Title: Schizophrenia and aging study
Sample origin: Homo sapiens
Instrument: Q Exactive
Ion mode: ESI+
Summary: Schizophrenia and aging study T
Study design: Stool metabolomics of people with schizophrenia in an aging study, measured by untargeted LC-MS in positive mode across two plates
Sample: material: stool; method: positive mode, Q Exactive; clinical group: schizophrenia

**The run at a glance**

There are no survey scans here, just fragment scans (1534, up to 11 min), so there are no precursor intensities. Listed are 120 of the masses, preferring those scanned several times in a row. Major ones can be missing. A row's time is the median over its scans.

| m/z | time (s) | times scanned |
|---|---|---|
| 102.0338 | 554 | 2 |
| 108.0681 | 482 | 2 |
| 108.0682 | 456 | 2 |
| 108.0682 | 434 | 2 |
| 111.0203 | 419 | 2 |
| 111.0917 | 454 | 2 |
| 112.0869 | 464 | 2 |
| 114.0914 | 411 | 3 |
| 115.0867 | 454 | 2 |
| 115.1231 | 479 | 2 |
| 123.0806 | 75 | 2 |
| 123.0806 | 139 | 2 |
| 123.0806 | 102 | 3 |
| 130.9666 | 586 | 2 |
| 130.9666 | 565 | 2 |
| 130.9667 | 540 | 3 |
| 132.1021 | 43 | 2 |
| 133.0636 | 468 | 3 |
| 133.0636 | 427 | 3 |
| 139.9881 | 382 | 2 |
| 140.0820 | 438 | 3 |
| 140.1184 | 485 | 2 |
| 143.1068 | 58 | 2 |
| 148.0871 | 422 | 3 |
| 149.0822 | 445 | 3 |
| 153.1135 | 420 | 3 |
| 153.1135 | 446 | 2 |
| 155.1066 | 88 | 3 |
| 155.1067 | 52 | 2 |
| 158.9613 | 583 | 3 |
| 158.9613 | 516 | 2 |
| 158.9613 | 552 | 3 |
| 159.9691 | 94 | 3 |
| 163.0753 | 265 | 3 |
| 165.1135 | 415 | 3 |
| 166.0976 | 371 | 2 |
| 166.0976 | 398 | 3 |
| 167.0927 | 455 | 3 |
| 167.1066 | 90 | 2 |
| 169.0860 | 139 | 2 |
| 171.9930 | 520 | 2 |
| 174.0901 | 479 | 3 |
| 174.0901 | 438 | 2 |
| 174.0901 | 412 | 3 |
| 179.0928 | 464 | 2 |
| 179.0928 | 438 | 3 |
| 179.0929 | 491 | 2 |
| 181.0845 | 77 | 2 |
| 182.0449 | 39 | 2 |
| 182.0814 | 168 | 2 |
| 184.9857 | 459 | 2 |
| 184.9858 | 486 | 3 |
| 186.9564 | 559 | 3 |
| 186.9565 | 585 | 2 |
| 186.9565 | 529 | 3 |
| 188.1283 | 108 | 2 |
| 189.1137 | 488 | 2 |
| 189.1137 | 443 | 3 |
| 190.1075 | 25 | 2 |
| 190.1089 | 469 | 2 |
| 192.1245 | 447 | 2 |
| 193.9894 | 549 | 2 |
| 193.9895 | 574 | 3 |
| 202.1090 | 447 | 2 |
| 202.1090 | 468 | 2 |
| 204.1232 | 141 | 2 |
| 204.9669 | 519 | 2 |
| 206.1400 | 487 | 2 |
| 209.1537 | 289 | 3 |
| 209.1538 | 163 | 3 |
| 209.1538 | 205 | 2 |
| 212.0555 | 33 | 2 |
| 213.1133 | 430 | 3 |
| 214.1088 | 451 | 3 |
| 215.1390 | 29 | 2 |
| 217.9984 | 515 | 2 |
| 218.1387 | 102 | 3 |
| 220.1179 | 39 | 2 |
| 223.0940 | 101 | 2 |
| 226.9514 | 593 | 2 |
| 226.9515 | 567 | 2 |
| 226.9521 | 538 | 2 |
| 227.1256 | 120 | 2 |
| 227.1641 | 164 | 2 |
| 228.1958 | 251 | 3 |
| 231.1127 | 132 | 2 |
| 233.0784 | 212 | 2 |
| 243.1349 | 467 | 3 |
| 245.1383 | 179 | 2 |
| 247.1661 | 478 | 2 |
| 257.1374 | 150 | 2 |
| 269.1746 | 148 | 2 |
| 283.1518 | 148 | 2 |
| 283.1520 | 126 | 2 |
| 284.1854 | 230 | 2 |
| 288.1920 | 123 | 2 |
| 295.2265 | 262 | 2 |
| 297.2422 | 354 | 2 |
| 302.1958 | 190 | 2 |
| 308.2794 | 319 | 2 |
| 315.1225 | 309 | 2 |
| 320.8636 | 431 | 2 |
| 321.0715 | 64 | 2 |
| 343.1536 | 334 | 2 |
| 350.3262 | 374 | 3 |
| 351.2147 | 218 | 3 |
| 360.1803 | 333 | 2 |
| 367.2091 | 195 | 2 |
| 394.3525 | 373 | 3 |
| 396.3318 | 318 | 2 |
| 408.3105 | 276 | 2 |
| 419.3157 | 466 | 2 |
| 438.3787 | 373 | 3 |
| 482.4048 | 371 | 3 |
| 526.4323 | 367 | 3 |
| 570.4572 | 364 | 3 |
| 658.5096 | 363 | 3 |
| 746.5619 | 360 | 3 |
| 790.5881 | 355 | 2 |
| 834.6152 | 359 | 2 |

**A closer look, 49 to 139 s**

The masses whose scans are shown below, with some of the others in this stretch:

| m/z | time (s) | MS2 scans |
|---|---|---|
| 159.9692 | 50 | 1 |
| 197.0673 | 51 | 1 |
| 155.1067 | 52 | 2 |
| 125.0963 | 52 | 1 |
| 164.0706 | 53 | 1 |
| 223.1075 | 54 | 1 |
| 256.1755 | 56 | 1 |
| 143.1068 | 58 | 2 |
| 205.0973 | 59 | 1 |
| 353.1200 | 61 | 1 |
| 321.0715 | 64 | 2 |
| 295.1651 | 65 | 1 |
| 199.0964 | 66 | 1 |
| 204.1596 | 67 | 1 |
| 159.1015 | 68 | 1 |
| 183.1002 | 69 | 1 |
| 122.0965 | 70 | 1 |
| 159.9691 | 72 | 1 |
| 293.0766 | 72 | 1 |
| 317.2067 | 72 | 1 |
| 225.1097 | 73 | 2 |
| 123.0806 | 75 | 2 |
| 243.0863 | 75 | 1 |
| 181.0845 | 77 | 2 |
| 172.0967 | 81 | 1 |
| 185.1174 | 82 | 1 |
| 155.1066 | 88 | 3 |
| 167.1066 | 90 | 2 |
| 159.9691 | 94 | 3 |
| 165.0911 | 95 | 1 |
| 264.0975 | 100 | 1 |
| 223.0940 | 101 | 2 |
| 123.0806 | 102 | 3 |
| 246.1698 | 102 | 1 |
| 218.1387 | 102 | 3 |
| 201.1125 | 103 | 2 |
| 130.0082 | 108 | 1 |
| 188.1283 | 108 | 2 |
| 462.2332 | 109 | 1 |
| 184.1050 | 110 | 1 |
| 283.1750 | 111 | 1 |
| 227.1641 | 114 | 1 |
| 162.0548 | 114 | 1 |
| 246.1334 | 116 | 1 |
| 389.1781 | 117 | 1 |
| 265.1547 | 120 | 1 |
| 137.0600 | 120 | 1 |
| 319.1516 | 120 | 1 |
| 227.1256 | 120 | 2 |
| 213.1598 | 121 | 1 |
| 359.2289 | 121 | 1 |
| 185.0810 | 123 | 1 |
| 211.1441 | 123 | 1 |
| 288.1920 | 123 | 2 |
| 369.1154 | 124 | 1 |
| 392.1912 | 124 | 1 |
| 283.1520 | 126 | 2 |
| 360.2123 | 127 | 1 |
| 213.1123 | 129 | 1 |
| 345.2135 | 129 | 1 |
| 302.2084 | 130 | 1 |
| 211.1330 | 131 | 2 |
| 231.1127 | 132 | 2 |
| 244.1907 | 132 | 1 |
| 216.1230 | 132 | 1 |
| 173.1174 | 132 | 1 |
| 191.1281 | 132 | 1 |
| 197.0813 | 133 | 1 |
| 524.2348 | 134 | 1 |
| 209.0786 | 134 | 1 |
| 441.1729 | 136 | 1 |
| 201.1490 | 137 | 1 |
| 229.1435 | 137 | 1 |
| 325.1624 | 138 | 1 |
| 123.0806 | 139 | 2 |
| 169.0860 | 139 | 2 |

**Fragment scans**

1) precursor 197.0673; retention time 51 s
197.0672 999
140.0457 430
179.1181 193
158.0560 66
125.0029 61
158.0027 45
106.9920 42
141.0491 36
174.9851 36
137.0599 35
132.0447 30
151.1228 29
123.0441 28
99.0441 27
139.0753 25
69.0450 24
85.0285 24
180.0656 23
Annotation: Likely formula C7H8N4O3 ([M+H]+, ion C7H9N4O3+). (p = 0.92).
Assigned peaks: m/z 197.0672 C7H9N4O3+ (precursor); m/z 158.0560 C5H8N3O3+ (C2HN lost); m/z 140.0457 C5H6N3O2+ (C2H3NO lost); m/z 99.0441 C5H7O2+ (C2H2N4O lost); m/z 85.0285 C4H5O2+; m/z 69.0450 C3H5N2+
Possible structures for C7H8N4O3 [M+H]+ (probability): 21% 1,7-dimethyluric acid, Cn1c(=O)[nH]c2[nH]c(=O)n(C)c2c1=O; 4% 1,9-dimethyluric acid, Cn1c(=O)[nH]c2c([nH]c(=O)n2C)c1=O; 4% 1,3-dimethyluric acid, Cn1c(=O)c2[nH]c(=O)[nH]c2n(C)c1=O; 71% other

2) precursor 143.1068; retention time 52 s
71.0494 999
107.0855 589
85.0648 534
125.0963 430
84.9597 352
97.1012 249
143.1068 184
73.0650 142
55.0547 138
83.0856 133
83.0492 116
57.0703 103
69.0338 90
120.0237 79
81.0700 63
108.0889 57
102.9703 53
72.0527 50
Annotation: Likely formula C8H14O2 ([M+H]+, ion C8H15O2+). (p = 0.89).
Assigned peaks: m/z 143.1068 C8H15O2+ (precursor); m/z 125.0963 C8H13O+ (H2O lost); m/z 107.0855 C8H11+ (2 H2O lost); m/z 97.1012 C7H13+ (CH2O2 lost); m/z 85.0648 C5H9O+ (C3H6O lost); m/z 83.0856 C6H11+ (C2H4O2 lost); m/z 83.0492 C5H7O+ (C3H8O lost); m/z 81.0700 C6H9+ (C2H6O2 lost); m/z 73.0650 C4H9O+ (C4H6O lost); m/z 71.0494 C4H7O+ (C4H8O lost); m/z 69.0338 C4H5O+ (C4H10O lost); m/z 57.0703 C4H9+ (C4H6O2 lost); m/z 55.0547 C4H7+ (C4H8O2 lost)

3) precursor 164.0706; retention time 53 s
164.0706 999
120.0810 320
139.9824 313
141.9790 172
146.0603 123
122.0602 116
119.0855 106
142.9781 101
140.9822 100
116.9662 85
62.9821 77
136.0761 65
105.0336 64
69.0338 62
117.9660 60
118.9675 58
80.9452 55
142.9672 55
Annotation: Likely formula C9H9NO2 ([M+H]+, ion C9H10NO2+).

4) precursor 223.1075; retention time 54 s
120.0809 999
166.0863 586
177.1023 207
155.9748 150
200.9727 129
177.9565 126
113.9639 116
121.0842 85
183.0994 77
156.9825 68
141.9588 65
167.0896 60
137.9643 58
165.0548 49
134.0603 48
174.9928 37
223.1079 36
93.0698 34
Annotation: Likely Glycyl-phenylalanine, NCC(=O)NC(Cc1ccccc1)C(=O)O or a close isomer (C11H14N2O3, [M+H]+). (p = 0.87). Likely class: Carboxylic acids and derivatives.
Assigned peaks: m/z 223.1079 C11H15N2O3+ (precursor); m/z 177.1023 C10H13N2O+ (CH2O2 lost); m/z 166.0863 C9H12NO2+ (C2H3NO lost); m/z 165.0548 C9H9O3+ (C2H6N2 lost); m/z 134.0603 C8H8NO+ (C3H7NO2 lost); m/z 120.0809 C8H10N+

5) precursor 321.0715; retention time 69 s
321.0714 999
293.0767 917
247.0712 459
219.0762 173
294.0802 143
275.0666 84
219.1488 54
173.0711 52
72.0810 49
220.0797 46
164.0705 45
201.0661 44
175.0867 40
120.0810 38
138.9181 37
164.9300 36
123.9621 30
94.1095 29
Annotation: Likely formula C14H12N2O7 ([M+H]+, ion C14H13N2O7+). (p = 0.79).
Assigned peaks: m/z 321.0714 C14H13N2O7+ (precursor); m/z 293.0767 C13H13N2O6+ (CO lost); m/z 275.0666 C13H11N2O5+ (CH2O2 lost); m/z 247.0712 C12H11N2O4+ (C2H2O3 lost); m/z 219.0762 C11H11N2O3+; m/z 201.0661 C11H9N2O2+; m/z 175.0867 C10H11N2O+; m/z 173.0711 C10H9N2O+; m/z 164.0705 C9H10NO2+; m/z 120.0810 C8H10N+

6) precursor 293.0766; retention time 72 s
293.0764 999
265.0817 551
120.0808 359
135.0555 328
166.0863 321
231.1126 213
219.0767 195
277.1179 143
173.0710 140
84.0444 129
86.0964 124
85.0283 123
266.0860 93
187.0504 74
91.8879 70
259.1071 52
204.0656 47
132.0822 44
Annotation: Tentative composition C13H13N2O6+. (p = 0.84).
Assigned peaks: m/z 293.0764 C13H13N2O6+ (precursor); m/z 265.0817 C12H13N2O5+ (CO lost); m/z 219.0767 C11H11N2O3+ (C2H2O3 lost); m/z 204.0656 C11H10NO3+ (C2H3NO3 lost); m/z 187.0504 C10H7N2O2+; m/z 173.0710 C10H9N2O+; m/z 135.0555 C7H7N2O+; m/z 120.0808 C8H10N+; m/z 85.0283 C4H5O2+; m/z 84.0444 C4H6NO+

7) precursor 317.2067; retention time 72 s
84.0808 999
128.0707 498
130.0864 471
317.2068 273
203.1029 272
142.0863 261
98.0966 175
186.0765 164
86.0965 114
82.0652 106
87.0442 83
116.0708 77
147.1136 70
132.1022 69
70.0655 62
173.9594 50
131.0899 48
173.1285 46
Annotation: Likely formula C15H28N2O5 ([M+H]+, ion C15H29N2O5+). (p = 0.86). Likely class: Carboxylic acids and derivatives.
Assigned peaks: m/z 317.2068 C15H29N2O5+ (precursor); m/z 203.1029 C8H15N2O4+; m/z 186.0765 C8H12NO4+; m/z 173.1285 C8H17N2O2+; m/z 147.1136 C6H15N2O2+; m/z 142.0863 C7H12NO2+; m/z 132.1022 C6H14NO2+; m/z 130.0864 C6H12NO2+; m/z 128.0707 C6H10NO2+; m/z 116.0708 C5H10NO2+; m/z 98.0966 C6H12N+; m/z 87.0442 C4H7O2+; m/z 86.0965 C5H12N+; m/z 84.0808 C5H10N+; m/z 82.0652 C5H8N+; m/z 70.0655 C4H8N+

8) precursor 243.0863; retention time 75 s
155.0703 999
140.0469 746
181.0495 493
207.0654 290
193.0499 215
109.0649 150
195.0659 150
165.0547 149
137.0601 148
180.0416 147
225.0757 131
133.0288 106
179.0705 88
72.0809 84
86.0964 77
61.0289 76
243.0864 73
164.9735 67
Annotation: Likely formula C11H14O6 ([M+H]+, ion C11H15O6+). (p = 0.97). Likely class: Organooxygen compounds.
Assigned peaks: m/z 243.0864 C11H15O6+ (precursor); m/z 225.0757 C11H13O5+ (H2O lost); m/z 207.0654 C11H11O4+ (2 H2O lost); m/z 195.0659 C10H11O4+ (CH4O2 lost); m/z 193.0499 C10H9O4+; m/z 181.0495 C9H9O4+ (C2H6O2 lost); m/z 180.0416 C9H8O4+•; m/z 179.0705 C10H11O3+ (CH2O2 + H2O lost); m/z 165.0547 C9H9O3+ (C2H6O3 lost); m/z 155.0703 C8H11O3+ (C3H4O3 lost); m/z 140.0469 C7H8O3+•; m/z 137.0601 C8H9O2+; m/z 133.0288 C8H5O2+; m/z 109.0649 C7H9O+; m/z 61.0289 C2H5O2+
Possible structures for C11H14O6 [M+H]+ (probability): 48% 2,3-dihydroxy-1-(4-hydroxy-3,5-dimethoxyphenyl)propan-1-one, COc1cc(C(=O)C(O)CO)cc(OC)c1O; 4% methyl 2-hydroxy-2-(4-hydroxy-3,5-dimethoxyphenyl)acetate, COC(=O)C(O)c1cc(OC)c(O)c(OC)c1; 48% other

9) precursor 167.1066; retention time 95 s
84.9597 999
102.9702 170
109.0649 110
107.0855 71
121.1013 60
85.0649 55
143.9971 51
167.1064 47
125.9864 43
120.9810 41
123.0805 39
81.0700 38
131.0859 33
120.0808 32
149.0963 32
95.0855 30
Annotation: Likely formula C10H14O2 ([M+H]+, ion C10H15O2+). Some main peaks are unassigned, so the spectrum may be mixed.

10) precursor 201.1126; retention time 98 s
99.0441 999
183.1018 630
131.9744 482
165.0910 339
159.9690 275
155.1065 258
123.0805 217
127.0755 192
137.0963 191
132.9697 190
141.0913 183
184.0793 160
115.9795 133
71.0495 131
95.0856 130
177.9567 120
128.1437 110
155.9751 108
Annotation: Ion formula C10H17O4+; adduct and structure open. This ion alone may not settle the call. (p = 0.94).
Assigned peaks: m/z 183.1018 C10H15O3+ (H2O lost); m/z 165.0910 C10H13O2+ (2 H2O lost); m/z 155.1065 C9H15O2+ (CH2O2 lost); m/z 141.0913 C8H13O2+ (C2H4O2 lost); m/z 137.0963 C9H13O+ (CH2O2 + H2O lost); m/z 127.0755 C7H11O2+ (C3H6O2 lost); m/z 123.0805 C8H11O+ (C2H6O3 lost); m/z 99.0441 C5H7O2+; m/z 95.0856 C7H11+; m/z 71.0495 C4H7O+

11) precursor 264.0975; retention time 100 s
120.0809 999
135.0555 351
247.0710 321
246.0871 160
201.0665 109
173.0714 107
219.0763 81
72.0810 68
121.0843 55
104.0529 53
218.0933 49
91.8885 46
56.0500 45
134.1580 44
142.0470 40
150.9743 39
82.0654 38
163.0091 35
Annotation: Likely formula C12H13N3O4 ([M+H]+, ion C12H14N3O4+). (p = 0.77).
Assigned peaks: m/z 247.0710 C12H11N2O4+ (NH3 lost); m/z 246.0871 C12H12N3O3+ (H2O lost); m/z 219.0763 C11H11N2O3+ (CH3NO lost); m/z 218.0933 C11H12N3O2+ (CH2O2 lost); m/z 201.0665 C11H9N2O2+ (CH5NO2 lost); m/z 173.0714 C10H9N2O+ (C2H5NO3 lost); m/z 135.0555 C7H7N2O+; m/z 120.0809 C8H10N+; m/z 72.0810 C4H10N+; m/z 56.0500 C3H6N+
Possible structures for C12H13N3O4 [M+H]+ (probability): 37% 5-amino-5-oxo-2-(2-oxo-3H-benzimidazol-1-yl)pentanoic acid, NC(=O)CCC(C(=O)O)n1c(=O)[nH]c2ccccc21; 8% NC(CCC(=O)Nc1ccc2ncoc2c1)C(=O)O (in silico); 55% other

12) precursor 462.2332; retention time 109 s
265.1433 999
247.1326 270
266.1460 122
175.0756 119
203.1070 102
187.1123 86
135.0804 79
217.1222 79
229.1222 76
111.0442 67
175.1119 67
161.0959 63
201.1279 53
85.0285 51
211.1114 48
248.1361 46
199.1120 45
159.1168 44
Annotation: Likely formula C21H32O10 ([M+NH4]+, ion C21H36NO10+). (p = 0.94). Likely class: Prenol lipids.
Assigned peaks: m/z 265.1433 C15H21O4+; m/z 247.1326 C15H19O3+; m/z 229.1222 C15H17O2+; m/z 217.1222 C14H17O2+; m/z 211.1114 C15H15O+; m/z 203.1070 C13H15O2+; m/z 201.1279 C14H17O+; m/z 199.1120 C14H15O+; m/z 187.1123 C13H15O+; m/z 175.1119 C12H15O+; m/z 175.0756 C11H11O2+; m/z 161.0959 C11H13O+; m/z 159.1168 C12H15+; m/z 135.0804 C9H11O+; m/z 111.0442 C6H7O2+; m/z 85.0285 C4H5O2+
Possible structures for C21H32O10 [M+NH4]+ (probability): 42% dihydrophaseic acid 4-O-glucoside, CC(C=CC1(O)C2(C)COC1(C)CC(OC1OC(CO)C(O)C(O)C1O)C2)=CC(=O)O; 11% CC1C2(OC3OC(CO)C(O)C(O)C3O)CC34CC(=O)OC3(CC(O)C4C)C1(C)CO2; 47% other

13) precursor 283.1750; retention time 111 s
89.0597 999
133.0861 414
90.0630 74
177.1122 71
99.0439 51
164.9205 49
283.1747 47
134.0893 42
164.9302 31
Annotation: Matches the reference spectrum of Hexaethylene glycol. Formula C12H26O7, ion [M+H]+, structure OCCOCCOCCOCCOCCOCCO. Class: Organic oxygen compounds > Organooxygen compounds.
Assigned peaks: m/z 283.1747 C12H27O7+ (precursor); m/z 177.1122 C8H17O4+ from *CCOCCOCCOCCO; m/z 133.0861 C6H13O3+ from *CCOCCOCCO; m/z 89.0597 C4H9O2+ from *CCOCCO

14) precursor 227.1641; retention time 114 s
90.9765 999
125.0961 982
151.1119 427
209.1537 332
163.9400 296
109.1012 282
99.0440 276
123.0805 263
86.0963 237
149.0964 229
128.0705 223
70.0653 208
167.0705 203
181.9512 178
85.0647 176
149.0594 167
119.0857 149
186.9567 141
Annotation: Mass differences fit H2O to 209.1537. Fragments with one fitting formula: 151.1119 C10H15O+, 125.0961 C8H13O+, 123.0805 C8H11O+, 109.1012 C8H13+, 99.0440 C5H7O2+, 85.0647 C5H9O+.

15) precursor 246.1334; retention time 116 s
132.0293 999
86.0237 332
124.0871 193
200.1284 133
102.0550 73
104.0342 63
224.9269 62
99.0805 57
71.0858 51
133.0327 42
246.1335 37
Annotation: Likely formula C11H19NO5 ([M+H]+, ion C11H20NO5+). (p = 0.99). Likely class: Carboxylic acids and derivatives.
Assigned peaks: m/z 246.1335 C11H20NO5+ (precursor); m/z 200.1284 C10H18NO3+ (CH2O2 lost); m/z 132.0293 C4H6NO4+; m/z 104.0342 C3H6NO3+; m/z 102.0550 C4H8NO2+; m/z 99.0805 C6H11O+; m/z 86.0237 C3H4NO2+; m/z 71.0858 C5H11+
Possible structures for C11H19NO5 [M+H]+ (probability): 21% CCCCCC(=O)CC(NCC(=O)O)C(=O)O (in silico); 79% other

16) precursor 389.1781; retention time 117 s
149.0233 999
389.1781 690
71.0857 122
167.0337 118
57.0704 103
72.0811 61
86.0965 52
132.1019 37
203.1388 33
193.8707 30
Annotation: Fragments with one fitting formula: 86.0965 C5H12N+, 72.0811 C4H10N+, 71.0857 C5H11+, 57.0704 C4H9+.

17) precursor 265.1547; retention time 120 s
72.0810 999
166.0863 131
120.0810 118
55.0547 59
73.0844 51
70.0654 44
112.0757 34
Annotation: [M+H]+ of Valylphenylalanine (C14H20N2O3); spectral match. CC(C)C(N)C(=O)NC(Cc1ccccc1)C(=O)O. Class: Carboxylic acids and derivatives.
Assigned peaks: m/z 166.0863 C9H12NO2+ from *NC(Cc1ccccc1)C(=O)O; m/z 120.0810 C8H10N+ phenylalanine immonium; m/z 72.0810 C4H10N+ valine immonium; m/z 70.0654 C4H8N+; m/z 55.0547 C4H7+

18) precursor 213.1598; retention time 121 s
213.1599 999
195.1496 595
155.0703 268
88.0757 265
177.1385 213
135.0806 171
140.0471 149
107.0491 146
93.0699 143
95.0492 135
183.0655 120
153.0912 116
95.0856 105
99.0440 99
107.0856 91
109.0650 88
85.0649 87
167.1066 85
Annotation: Tentative composition C11H21N2O2+. (p = 0.80).
Assigned peaks: m/z 213.1599 C11H21N2O2+ (precursor); m/z 195.1496 C11H19N2O+ (H2O lost); m/z 177.1385 C11H17N2+ (2 H2O lost); m/z 167.1066 C10H15O2+ (CH6N2 lost); m/z 153.0912 C9H13O2+ (C2H8N2 lost); m/z 135.0806 C9H11O+; m/z 109.0650 C7H9O+; m/z 107.0856 C8H11+; m/z 107.0491 C7H7O+; m/z 99.0440 C5H7O2+; m/z 95.0856 C7H11+; m/z 95.0492 C6H7O+; m/z 93.0699 C7H9+; m/z 88.0757 C4H10NO+; m/z 85.0649 C5H9O+

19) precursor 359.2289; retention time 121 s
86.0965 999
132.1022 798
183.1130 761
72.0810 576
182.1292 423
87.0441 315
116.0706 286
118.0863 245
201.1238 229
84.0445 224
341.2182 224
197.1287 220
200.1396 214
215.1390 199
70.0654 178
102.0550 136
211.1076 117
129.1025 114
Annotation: Tentatively Gln-Val-Leu, CC(C)CC(NC(=O)C(NC(=O)C(N)CCC(N)=O)C(C)C)C(=O)O or a related isomer (C16H30N4O5, [M+H]+). (p = 0.51).
Assigned peaks: m/z 341.2182 C16H29N4O4+ (H2O lost); m/z 215.1390 C10H19N2O3+; m/z 211.1076 C10H15N2O3+; m/z 201.1238 C9H17N2O3+; m/z 200.1396 C9H18N3O2+; m/z 197.1287 C10H17N2O2+; m/z 183.1130 C9H15N2O2+; m/z 182.1292 C9H16N3O+; m/z 132.1022 C6H14NO2+; m/z 129.1025 C6H13N2O+; m/z 118.0863 C5H12NO2+; m/z 116.0706 C5H10NO2+; m/z 102.0550 C4H8NO2+; m/z 87.0441 C4H7O2+; m/z 86.0965 C5H12N+; m/z 84.0445 C4H6NO+; m/z 72.0810 C4H10N+; m/z 70.0654 C4H8N+
Possible structures for C16H30N4O5 [M+H]+ (probability): 33% Gln-Val-Leu, CC(C)CC(NC(=O)C(NC(=O)C(N)CCC(N)=O)C(C)C)C(=O)O; 12% Gln-Val-Ile, CCC(C)C(NC(=O)C(NC(=O)C(N)CCC(N)=O)C(C)C)C(=O)O; 55% other

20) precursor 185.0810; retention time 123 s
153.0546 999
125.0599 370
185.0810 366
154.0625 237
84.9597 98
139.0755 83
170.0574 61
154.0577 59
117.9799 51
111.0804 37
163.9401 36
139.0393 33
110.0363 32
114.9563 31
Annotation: Ion formula C9H13O4+; adduct and structure open. (p = 1.00).
Assigned peaks: m/z 185.0810 C9H13O4+ (precursor); m/z 154.0625 C8H10O3+•; m/z 153.0546 C8H9O3+ (CH4O lost); m/z 139.0755 C8H11O2+ (CH2O2 lost); m/z 125.0599 C7H9O2+ (C2H4O2 lost)

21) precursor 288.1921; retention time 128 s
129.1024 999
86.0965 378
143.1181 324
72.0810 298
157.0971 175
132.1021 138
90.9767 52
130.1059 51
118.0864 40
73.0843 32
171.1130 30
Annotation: Likely formula C13H25N3O4 ([M+H]+, ion C13H26N3O4+). (p = 0.98). Likely class: Carboxylic acids and derivatives.
Assigned peaks: m/z 157.0971 C7H13N2O2+; m/z 143.1181 C7H15N2O+; m/z 132.1021 C6H14NO2+; m/z 129.1024 C6H13N2O+; m/z 118.0864 C5H12NO2+; m/z 86.0965 C5H12N+; m/z 72.0810 C4H10N+
Possible structures for C13H25N3O4 [M+H]+ (probability): 32% Gly-Val-Leu, CC(C)CC(NC(=O)C(NC(=O)CN)C(C)C)C(=O)O; 7% Gly-Val-Ile, CCC(C)C(NC(=O)C(NC(=O)CN)C(C)C)C(=O)O; 61% other

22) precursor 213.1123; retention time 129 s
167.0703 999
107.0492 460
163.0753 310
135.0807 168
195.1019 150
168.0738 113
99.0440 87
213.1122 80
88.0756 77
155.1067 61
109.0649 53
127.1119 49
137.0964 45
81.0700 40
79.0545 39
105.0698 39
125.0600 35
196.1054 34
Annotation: Ion formula C11H17O4+; adduct and structure open. (p = 1.00). Likely class: Phenols.
Assigned peaks: m/z 213.1122 C11H17O4+ (precursor); m/z 195.1019 C11H15O3+ (H2O lost); m/z 167.0703 C9H11O3+ (C2H6O lost); m/z 163.0753 C10H11O2+; m/z 155.1067 C9H15O2+ (C2H2O2 lost); m/z 137.0964 C9H13O+ (C2H4O3 lost); m/z 135.0807 C9H11O+ (C2H6O3 lost); m/z 127.1119 C8H15O+ (C3H2O3 lost); m/z 109.0649 C7H9O+; m/z 107.0492 C7H7O+; m/z 99.0440 C5H7O2+

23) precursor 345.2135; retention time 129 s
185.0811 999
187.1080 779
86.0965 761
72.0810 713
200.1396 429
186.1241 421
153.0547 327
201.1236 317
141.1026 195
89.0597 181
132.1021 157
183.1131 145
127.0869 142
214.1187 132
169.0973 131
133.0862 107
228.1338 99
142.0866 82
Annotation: Likely formula C15H28N4O5 ([M+H]+, ion C15H29N4O5+). (p = 0.92).
Assigned peaks: m/z 228.1338 C10H18N3O3+; m/z 214.1187 C9H16N3O3+; m/z 201.1236 C9H17N2O3+; m/z 200.1396 C9H18N3O2+; m/z 187.1080 C8H15N2O3+; m/z 186.1241 C8H16N3O2+; m/z 185.0811 C9H13O4+; m/z 183.1131 C9H15N2O2+; m/z 169.0973 C8H13N2O2+; m/z 153.0547 C8H9O3+; m/z 142.0866 C7H12NO2+; m/z 141.1026 C7H13N2O+; m/z 133.0862 C6H13O3+; m/z 132.1021 C6H14NO2+; m/z 127.0869 C6H11N2O+; m/z 89.0597 C4H9O2+; m/z 86.0965 C5H12N+; m/z 72.0810 C4H10N+

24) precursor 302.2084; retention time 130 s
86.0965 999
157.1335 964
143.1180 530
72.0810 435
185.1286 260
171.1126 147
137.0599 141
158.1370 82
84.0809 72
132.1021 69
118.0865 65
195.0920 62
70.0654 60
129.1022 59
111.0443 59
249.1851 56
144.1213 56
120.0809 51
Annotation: Likely formula C14H27N3O4 ([M+H]+, ion C14H28N3O4+). (p = 0.98).
Assigned peaks: m/z 185.1286 C9H17N2O2+; m/z 171.1126 C8H15N2O2+; m/z 157.1335 C8H17N2O+; m/z 143.1180 C7H15N2O+; m/z 137.0599 C8H9O2+; m/z 132.1021 C6H14NO2+; m/z 129.1022 C6H13N2O+; m/z 120.0809 C8H10N+; m/z 118.0865 C5H12NO2+; m/z 111.0443 C6H7O2+; m/z 86.0965 C5H12N+; m/z 84.0809 C5H10N+; m/z 72.0810 C4H10N+; m/z 70.0654 C4H8N+

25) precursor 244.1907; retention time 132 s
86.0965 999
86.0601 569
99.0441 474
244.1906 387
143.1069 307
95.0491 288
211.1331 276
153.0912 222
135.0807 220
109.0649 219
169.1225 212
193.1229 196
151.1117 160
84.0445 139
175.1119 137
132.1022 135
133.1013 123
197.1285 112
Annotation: Likely formula C13H25NO3 ([M+H]+, ion C13H26NO3+). (p = 0.89).
Assigned peaks: m/z 244.1906 C13H26NO3+ (precursor); m/z 169.1225 C10H17O2+ (C3H9NO lost); m/z 151.1117 C10H15O+; m/z 143.1069 C8H15O2+; m/z 133.1013 C10H13+; m/z 132.1022 C6H14NO2+; m/z 109.0649 C7H9O+; m/z 99.0441 C5H7O2+; m/z 95.0491 C6H7O+; m/z 86.0965 C5H12N+; m/z 86.0601 C4H8NO+; m/z 84.0445 C4H6NO+

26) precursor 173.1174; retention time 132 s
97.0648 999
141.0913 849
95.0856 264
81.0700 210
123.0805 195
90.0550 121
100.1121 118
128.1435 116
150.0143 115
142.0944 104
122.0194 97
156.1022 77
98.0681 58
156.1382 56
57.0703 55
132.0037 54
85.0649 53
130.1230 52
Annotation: Likely formula C9H16O3 ([M+H]+, ion C9H17O3+). (p = 0.93).
Assigned peaks: m/z 141.0913 C8H13O2+ (CH4O lost); m/z 123.0805 C8H11O+; m/z 97.0648 C6H9O+ (C3H8O2 lost); m/z 95.0856 C7H11+ (C2H6O3 lost); m/z 85.0649 C5H9O+ (C4H8O2 lost); m/z 81.0700 C6H9+ (C3H8O3 lost); m/z 57.0703 C4H9+
Possible structures for C9H16O3 [M+H]+ (probability): 11% methyl 3-(oxan-3-yl)propanoate, COC(=O)CCC1CCCOC1; 89% other

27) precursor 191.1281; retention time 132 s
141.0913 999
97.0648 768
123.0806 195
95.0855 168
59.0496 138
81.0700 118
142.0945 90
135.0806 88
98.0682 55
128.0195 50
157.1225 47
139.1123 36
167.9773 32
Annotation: Likely formula C9H18O4 ([M+H]+, ion C9H19O4+). (p = 0.96).
Assigned peaks: m/z 141.0913 C8H13O2+; m/z 123.0806 C8H11O+; m/z 97.0648 C6H9O+; m/z 95.0855 C7H11+; m/z 81.0700 C6H9+; m/z 59.0496 C3H7O+
Possible structures for C9H18O4 [M+H]+ (probability): 4% 2-(methoxymethyl)-4,6-dimethyloxane-3,5-diol, COCC1OC(C)C(O)C(C)C1O; 4% methyl (6S)-6,8-dihydroxyoctanoate, COC(=O)CCCCC(O)CCO; 4% 2-(methoxymethyl)-5,6-dimethyloxane-3,4-diol, COCC1OC(C)C(C)C(O)C1O; 88% other

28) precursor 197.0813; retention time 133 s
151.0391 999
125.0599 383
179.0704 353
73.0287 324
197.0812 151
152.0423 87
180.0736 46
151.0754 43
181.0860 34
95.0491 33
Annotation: Likely formula C10H12O4 ([M+H]+, ion C10H13O4+). (p = 1.00). Likely class: Organooxygen compounds.
Assigned peaks: m/z 197.0812 C10H13O4+ (precursor); m/z 179.0704 C10H11O3+ (H2O lost); m/z 151.0754 C9H11O2+ (CH2O2 lost); m/z 151.0391 C8H7O3+ (C2H6O lost); m/z 125.0599 C7H9O2+ (C3H4O2 lost); m/z 73.0287 C3H5O2+
Possible structures for C10H12O4 [M+H]+ (probability): 12% beta-Hydroxypropiovanillone, COc1cc(C(=O)CCO)ccc1O; 88% other

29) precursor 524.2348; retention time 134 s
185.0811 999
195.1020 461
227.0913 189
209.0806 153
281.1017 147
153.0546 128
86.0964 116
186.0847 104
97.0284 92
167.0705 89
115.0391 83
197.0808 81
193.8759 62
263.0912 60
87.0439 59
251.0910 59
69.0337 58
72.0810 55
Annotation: Likely formula C22H34O13 ([M+NH4]+, ion C22H38NO13+). (p = 0.95). Likely class: Organooxygen compounds.
Assigned peaks: m/z 281.1017 C14H17O6+; m/z 263.0912 C14H15O5+; m/z 251.0910 C13H15O5+; m/z 227.0913 C11H15O5+; m/z 209.0806 C11H13O4+; m/z 197.0808 C10H13O4+; m/z 195.1020 C11H15O3+; m/z 185.0811 C9H13O4+; m/z 167.0705 C9H11O3+; m/z 153.0546 C8H9O3+; m/z 115.0391 C5H7O3+; m/z 97.0284 C5H5O2+; m/z 87.0439 C4H7O2+; m/z 69.0337 C4H5O+

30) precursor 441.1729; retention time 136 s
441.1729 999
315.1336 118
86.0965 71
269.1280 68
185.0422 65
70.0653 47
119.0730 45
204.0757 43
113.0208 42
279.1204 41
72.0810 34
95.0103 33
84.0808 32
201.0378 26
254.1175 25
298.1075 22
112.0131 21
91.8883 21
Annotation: Mass differences fit C6H10O5 to 279.1204. Fragments with one fitting formula: 86.0965 C5H12N+, 84.0808 C5H10N+, 72.0810 C4H10N+, 70.0653 C4H8N+. Possible markers: 86.0965 (leucine or isoleucine immonium), 84.0808 (lysine or pipecolate immonium), 70.0653 (proline immonium).

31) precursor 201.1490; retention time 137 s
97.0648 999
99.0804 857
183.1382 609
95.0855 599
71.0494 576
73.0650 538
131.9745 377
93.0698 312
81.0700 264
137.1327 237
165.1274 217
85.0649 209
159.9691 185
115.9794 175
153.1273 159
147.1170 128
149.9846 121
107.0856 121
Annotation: Likely formula C11H20O3 ([M+H]+, ion C11H21O3+). (p = 0.91).
Assigned peaks: m/z 183.1382 C11H19O2+ (H2O lost); m/z 165.1274 C11H17O+ (2 H2O lost); m/z 153.1273 C10H17O+ (CH4O2 lost); m/z 147.1170 C11H15+ (3 H2O lost); m/z 137.1327 C10H17+ (CH2O2 + H2O lost); m/z 107.0856 C8H11+; m/z 99.0804 C6H11O+; m/z 97.0648 C6H9O+; m/z 95.0855 C7H11+; m/z 93.0698 C7H9+; m/z 85.0649 C5H9O+; m/z 81.0700 C6H9+; m/z 73.0650 C4H9O+; m/z 71.0494 C4H7O+

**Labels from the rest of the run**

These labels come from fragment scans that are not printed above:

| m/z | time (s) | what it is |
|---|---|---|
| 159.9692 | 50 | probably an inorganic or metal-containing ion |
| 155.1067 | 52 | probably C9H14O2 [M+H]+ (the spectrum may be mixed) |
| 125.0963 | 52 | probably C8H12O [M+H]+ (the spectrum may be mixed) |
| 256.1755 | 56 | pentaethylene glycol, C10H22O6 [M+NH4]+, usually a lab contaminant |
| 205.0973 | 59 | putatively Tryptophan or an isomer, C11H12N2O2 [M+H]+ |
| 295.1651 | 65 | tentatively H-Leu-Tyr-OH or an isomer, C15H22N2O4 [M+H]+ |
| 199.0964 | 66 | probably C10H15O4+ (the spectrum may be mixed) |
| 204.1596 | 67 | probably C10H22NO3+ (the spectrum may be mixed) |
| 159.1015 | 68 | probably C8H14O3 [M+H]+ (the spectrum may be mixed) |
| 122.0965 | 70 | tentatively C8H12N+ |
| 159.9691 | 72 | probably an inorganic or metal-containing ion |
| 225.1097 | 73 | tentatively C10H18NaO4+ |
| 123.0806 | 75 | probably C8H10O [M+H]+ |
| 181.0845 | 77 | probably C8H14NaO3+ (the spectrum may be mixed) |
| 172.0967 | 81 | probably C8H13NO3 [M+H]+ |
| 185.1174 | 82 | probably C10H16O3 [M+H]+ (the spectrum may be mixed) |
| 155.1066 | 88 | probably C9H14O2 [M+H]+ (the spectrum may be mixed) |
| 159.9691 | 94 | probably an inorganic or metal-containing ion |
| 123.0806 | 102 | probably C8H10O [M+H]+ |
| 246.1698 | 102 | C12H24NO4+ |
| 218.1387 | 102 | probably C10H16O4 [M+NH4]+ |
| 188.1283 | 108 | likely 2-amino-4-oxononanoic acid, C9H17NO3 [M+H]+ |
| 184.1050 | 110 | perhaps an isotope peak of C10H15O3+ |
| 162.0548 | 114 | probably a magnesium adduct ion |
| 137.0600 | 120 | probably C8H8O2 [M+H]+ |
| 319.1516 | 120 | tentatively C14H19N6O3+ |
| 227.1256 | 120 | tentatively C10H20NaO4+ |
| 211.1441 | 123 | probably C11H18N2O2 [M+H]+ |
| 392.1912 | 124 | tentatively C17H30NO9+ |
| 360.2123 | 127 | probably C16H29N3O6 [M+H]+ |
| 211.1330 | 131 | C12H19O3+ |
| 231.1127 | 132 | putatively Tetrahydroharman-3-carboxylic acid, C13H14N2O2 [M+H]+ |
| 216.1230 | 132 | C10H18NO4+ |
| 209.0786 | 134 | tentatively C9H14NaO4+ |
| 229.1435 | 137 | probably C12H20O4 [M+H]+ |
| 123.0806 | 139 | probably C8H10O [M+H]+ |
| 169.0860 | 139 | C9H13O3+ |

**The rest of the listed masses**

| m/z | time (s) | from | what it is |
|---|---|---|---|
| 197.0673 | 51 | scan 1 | probably C7H8N4O3 [M+H]+ |
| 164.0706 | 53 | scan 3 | probably C9H9NO2 [M+H]+ |
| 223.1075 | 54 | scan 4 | likely Glycyl-phenylalanine or an isomer, C11H14N2O3 [M+H]+ |
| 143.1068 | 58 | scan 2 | probably C8H14O2 [M+H]+ |
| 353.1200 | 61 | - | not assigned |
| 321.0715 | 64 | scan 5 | probably C14H12N2O7 [M+H]+ |
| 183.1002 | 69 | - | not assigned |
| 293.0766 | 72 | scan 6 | tentatively C13H13N2O6+ |
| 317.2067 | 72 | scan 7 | probably C15H28N2O5 [M+H]+ |
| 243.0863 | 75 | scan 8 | probably C11H14O6 [M+H]+ |
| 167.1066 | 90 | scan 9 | probably C10H14O2 [M+H]+ (the spectrum may be mixed) |
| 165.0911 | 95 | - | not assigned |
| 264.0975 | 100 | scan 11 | probably C12H13N3O4 [M+H]+ |
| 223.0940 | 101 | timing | probably [M+Na]+ of the molecule that gives 218.1387 (C10H16O4) |
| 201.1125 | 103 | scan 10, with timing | probably [M+H]+ of the molecule that gives 218.1387 (C10H16O4) |
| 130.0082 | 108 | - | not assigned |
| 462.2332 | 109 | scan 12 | probably C21H32O10 [M+NH4]+ |
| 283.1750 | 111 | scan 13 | putatively Hexaethylene glycol, C12H26O7 [M+H]+, usually a lab contaminant |
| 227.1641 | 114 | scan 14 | not assigned |
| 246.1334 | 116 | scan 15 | probably C11H19NO5 [M+H]+ |
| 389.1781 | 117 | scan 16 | not assigned |
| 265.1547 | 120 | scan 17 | putatively Valylphenylalanine, C14H20N2O3 [M+H]+ |
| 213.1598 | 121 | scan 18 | tentatively C11H21N2O2+ |
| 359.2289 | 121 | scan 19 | tentatively Gln-Val-Leu or an isomer, C16H30N4O5 [M+H]+ |
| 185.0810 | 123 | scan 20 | C9H13O4+ |
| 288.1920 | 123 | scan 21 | probably C13H25N3O4 [M+H]+ |
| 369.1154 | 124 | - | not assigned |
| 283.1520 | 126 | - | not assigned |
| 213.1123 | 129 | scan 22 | C11H17O4+ |
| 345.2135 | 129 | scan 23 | probably C15H28N4O5 [M+H]+ |
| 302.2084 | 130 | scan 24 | probably C14H27N3O4 [M+H]+ |
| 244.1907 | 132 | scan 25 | probably C13H25NO3 [M+H]+ |
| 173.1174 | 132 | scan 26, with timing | probably [M+H-H2O]+ of the molecule that gives 191.1281 (C9H18O4) |
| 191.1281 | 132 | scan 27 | probably C9H18O4 [M+H]+ |
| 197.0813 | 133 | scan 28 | probably C10H12O4 [M+H]+ |
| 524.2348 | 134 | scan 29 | probably C22H34O13 [M+NH4]+ |
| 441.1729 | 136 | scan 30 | not assigned |
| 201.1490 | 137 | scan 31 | probably C11H20O3 [M+H]+ |
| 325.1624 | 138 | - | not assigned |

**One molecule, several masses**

- At 102 s, 3 masses probably come from one molecule, C10H16O4: 218.1387 [M+NH4]+, 201.1125 [M+H]+ and 223.0940 [M+Na]+.
- At 132 s, 2 masses probably come from one molecule, C9H18O4: 191.1281 [M+H]+ and 173.1174 [M+H-H2O]+.